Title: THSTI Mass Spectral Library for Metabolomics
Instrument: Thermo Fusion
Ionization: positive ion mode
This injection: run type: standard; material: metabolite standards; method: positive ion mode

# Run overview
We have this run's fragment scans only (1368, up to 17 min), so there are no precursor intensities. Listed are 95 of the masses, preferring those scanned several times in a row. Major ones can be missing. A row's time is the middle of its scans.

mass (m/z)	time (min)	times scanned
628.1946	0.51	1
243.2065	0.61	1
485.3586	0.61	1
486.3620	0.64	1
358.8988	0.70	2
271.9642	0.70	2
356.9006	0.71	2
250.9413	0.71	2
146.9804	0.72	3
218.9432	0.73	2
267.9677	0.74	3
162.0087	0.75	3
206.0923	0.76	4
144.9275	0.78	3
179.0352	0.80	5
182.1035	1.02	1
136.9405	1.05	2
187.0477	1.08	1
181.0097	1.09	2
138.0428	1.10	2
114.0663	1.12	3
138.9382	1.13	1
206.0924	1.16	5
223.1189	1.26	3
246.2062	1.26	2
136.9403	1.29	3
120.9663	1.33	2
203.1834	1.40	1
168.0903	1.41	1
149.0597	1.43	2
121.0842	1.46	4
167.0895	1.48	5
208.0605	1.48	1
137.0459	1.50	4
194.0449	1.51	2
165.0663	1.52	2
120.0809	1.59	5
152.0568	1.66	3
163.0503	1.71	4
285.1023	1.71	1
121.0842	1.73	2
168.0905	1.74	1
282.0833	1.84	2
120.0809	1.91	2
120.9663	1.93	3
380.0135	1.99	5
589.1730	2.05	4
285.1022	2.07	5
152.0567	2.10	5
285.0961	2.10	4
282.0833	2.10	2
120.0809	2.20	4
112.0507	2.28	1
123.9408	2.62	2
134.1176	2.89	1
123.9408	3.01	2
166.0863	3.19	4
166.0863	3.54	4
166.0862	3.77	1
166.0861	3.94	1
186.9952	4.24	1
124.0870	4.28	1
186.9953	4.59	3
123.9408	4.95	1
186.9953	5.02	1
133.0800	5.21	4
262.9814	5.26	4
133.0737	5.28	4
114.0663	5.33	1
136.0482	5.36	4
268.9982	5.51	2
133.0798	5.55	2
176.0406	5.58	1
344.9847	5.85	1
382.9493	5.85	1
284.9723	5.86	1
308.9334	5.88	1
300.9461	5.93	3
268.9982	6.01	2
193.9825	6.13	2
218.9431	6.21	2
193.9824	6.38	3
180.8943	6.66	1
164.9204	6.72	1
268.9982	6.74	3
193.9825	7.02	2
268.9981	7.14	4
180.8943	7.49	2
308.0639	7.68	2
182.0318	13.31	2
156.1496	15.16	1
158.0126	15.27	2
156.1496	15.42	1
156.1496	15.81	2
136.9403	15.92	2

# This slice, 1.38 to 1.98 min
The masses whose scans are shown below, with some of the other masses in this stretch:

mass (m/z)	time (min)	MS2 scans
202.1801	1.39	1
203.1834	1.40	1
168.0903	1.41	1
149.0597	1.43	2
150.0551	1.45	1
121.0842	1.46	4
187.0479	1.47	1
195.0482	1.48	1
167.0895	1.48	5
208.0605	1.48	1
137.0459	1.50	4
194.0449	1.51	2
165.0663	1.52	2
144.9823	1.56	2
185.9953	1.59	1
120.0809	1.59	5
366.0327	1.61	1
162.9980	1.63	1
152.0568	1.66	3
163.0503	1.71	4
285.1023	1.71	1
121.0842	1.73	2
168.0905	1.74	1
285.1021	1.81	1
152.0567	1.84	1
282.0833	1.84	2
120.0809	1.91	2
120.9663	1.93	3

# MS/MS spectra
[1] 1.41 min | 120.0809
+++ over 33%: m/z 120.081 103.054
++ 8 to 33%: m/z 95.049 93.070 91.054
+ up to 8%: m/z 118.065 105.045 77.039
The ion is C8H10N+.
Fragment ions:
- m/z 77.039 C6H5+
- m/z 91.054 C7H7+
- m/z 93.070 C7H9+
- m/z 103.054 C8H7+
- m/z 120.081 C8H10N+ precursor

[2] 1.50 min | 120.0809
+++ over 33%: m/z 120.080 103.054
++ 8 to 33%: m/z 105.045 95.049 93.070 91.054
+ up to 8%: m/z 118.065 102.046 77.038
The ion is C8H10N+.
Fragment ions:
- m/z 77.038 C6H5+
- m/z 91.054 C7H7+
- m/z 93.070 C7H9+
- m/z 103.054 C8H7+
- m/z 120.080 C8H10N+ precursor

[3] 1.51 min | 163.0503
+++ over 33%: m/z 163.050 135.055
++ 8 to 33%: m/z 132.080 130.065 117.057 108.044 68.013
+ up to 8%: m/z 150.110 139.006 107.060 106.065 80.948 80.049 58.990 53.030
C8H7N2O2+; most likely C8H6N2O2 as [M+H]+. No structure assigned.
Fragment ions:
- m/z 68.013 C3H2NO+
- m/z 80.049 C5H6N+
- m/z 107.060 C6H7N2+
- m/z 108.044 C6H6NO+
- m/z 135.055 C7H7N2O+
- m/z 163.050 C8H7N2O2+ precursor

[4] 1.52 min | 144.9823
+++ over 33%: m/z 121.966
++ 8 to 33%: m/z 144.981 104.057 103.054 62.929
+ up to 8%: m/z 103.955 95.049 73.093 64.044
Reads as inorganic or metal-containing ion. This scan alone may not settle the call.

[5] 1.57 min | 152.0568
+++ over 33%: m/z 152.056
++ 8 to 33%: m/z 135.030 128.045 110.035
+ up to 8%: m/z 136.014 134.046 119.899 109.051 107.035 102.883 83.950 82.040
guanine, C5H5N5O, [M+H]+, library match (level 2). SMILES Nc1nc(=O)c2[nH]cnc2[nH]1. Compound class: Organoheterocyclic compounds / Imidazopyrimidines.
Fragment ions:
- m/z 109.051 C4H5N4+
- m/z 110.035 C4H4N3O+
- m/z 134.046 C5H4N5+
- m/z 135.030 C5H3N4O+
- m/z 152.056 C5H6N5O+ precursor

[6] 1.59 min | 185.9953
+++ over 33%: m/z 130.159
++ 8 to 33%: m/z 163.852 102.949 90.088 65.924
Ion formula probably C8H5KNO2+. Another ion of the same compound would help confirm this.

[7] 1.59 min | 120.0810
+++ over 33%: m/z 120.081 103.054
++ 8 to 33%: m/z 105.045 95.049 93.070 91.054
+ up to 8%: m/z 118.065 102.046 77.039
The ion is C8H10N+.
Fragment ions:
- m/z 77.039 C6H5+
- m/z 91.054 C7H7+
- m/z 93.070 C7H9+
- m/z 103.054 C8H7+
- m/z 120.081 C8H10N+ precursor

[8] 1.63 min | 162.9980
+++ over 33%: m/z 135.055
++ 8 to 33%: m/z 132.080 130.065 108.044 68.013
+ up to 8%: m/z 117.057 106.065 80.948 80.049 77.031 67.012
No confident formula. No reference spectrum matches.

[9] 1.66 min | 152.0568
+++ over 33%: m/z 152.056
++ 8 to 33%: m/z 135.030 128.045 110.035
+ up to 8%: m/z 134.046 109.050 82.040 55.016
C5H5N5O, seen as [M+H]+. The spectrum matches guanine, Nc1nc(=O)c2[nH]cnc2[nH]1 (MSI level 2). (Organoheterocyclic compounds > Imidazopyrimidines).
Fragment ions:
- m/z 109.050 C4H5N4+
- m/z 110.035 C4H4N3O+
- m/z 134.046 C5H4N5+
- m/z 135.030 C5H3N4O+
- m/z 152.056 C5H6N5O+ precursor

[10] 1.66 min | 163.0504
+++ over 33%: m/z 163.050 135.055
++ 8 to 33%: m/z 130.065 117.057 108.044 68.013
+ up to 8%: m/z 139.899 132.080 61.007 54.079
The ion is C8H7N2O2+.
Fragment ions:
- m/z 68.013 C3H2NO+
- m/z 108.044 C6H6NO+
- m/z 135.055 C7H7N2O+
- m/z 163.050 C8H7N2O2+ precursor

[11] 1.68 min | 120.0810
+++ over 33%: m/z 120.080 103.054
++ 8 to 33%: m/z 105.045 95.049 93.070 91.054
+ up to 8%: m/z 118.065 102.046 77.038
The ion is C8H10N+.
Fragment ions:
- m/z 77.038 C6H5+
- m/z 91.054 C7H7+
- m/z 93.070 C7H9+
- m/z 103.054 C8H7+
- m/z 120.080 C8H10N+ precursor

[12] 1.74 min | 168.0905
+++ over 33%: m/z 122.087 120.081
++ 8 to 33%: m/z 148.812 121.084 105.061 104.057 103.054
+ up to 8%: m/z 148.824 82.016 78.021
Fragments with one fitting formula: 120.081 C8H10N+, 103.054 C8H7+. Possible markers: 120.081 (phenylalanine immonium). No confident formula. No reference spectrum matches.

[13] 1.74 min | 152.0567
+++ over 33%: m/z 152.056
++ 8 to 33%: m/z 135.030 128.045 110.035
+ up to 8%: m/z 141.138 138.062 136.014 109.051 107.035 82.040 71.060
The ion is C5H6N5O+. Likely class: Imidazopyrimidines.
Fragment ions:
- m/z 82.040 C3H4N3+
- m/z 107.035 C4H3N4+
- m/z 109.051 C4H5N4+
- m/z 110.035 C4H4N3O+
- m/z 135.030 C5H3N4O+
- m/z 152.056 C5H6N5O+ precursor

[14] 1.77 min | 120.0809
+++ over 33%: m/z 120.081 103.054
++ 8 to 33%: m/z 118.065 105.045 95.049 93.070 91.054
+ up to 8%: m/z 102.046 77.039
The ion is C8H10N+.
Fragment ions:
- m/z 77.039 C6H5+
- m/z 91.054 C7H7+
- m/z 93.070 C7H9+
- m/z 103.054 C8H7+
- m/z 120.081 C8H10N+ precursor

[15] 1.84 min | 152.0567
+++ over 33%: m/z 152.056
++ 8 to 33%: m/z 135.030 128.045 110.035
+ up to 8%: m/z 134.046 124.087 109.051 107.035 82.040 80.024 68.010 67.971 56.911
[M+H]+, C5H5N5O, Nc1nc(=O)c2[nH]cnc2[nH]1, guanine [level 2].
Fragment ions:
- m/z 109.051 C4H5N4+
- m/z 110.035 C4H4N3O+
- m/z 134.046 C5H4N5+
- m/z 135.030 C5H3N4O+
- m/z 152.056 C5H6N5O+ precursor

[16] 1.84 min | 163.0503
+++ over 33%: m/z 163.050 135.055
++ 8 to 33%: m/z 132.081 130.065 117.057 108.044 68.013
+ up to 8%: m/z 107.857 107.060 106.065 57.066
The ion is C8H7N2O2+.
Fragment ions:
- m/z 68.013 C3H2NO+
- m/z 107.060 C6H7N2+
- m/z 108.044 C6H6NO+
- m/z 135.055 C7H7N2O+
- m/z 163.050 C8H7N2O2+ precursor

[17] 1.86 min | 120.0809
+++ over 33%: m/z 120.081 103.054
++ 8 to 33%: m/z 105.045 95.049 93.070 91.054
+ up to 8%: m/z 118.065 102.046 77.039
The ion is C8H10N+.
Fragment ions:
- m/z 77.039 C6H5+
- m/z 91.054 C7H7+
- m/z 93.070 C7H9+
- m/z 103.054 C8H7+
- m/z 120.081 C8H10N+ precursor

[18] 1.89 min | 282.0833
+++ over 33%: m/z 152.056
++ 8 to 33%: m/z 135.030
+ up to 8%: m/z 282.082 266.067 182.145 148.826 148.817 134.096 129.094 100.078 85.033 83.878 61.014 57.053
No confident formula. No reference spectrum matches.

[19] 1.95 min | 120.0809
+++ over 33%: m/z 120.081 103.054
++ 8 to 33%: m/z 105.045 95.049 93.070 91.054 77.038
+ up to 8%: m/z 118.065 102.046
The ion is C8H10N+.
Fragment ions:
- m/z 77.038 C6H5+
- m/z 91.054 C7H7+
- m/z 93.070 C7H9+
- m/z 103.054 C8H7+
- m/z 120.081 C8H10N+ precursor

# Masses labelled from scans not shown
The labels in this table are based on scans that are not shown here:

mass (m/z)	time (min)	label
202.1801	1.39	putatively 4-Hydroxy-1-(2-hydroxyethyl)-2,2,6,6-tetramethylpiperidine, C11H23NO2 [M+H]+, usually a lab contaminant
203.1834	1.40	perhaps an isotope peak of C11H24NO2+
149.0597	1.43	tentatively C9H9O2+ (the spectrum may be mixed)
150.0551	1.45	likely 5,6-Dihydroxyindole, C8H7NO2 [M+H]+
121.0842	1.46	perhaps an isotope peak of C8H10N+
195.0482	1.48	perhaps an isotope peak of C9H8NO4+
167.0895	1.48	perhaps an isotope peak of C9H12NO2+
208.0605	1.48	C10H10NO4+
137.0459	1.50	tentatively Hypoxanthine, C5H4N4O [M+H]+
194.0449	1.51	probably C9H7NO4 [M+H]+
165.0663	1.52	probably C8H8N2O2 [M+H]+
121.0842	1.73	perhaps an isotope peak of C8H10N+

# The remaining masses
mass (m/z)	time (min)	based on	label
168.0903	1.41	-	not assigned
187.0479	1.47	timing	probably [M+Na]+ of the molecule that gives 165.0663 (C8H8N2O2)
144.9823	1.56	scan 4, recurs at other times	probably an inorganic or metal-containing ion (perhaps background, or a peak's tail)
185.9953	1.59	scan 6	tentatively C8H5KNO2+
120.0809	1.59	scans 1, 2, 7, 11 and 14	C8H10N+
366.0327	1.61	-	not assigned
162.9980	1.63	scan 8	not assigned
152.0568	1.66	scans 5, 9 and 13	putatively guanine, C5H5N5O [M+H]+
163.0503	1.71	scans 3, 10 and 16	probably C8H6N2O2 [M+H]+
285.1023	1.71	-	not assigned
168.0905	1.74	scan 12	not assigned
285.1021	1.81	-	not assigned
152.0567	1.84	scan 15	putatively guanine, C5H5N5O [M+H]+
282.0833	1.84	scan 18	not assigned
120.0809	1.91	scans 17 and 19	C8H10N+
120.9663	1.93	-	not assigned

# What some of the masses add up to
- At 1.52 min, 2 masses probably come from one molecule, C8H8N2O2: 165.0663 [M+H]+ and 187.0479 [M+Na]+.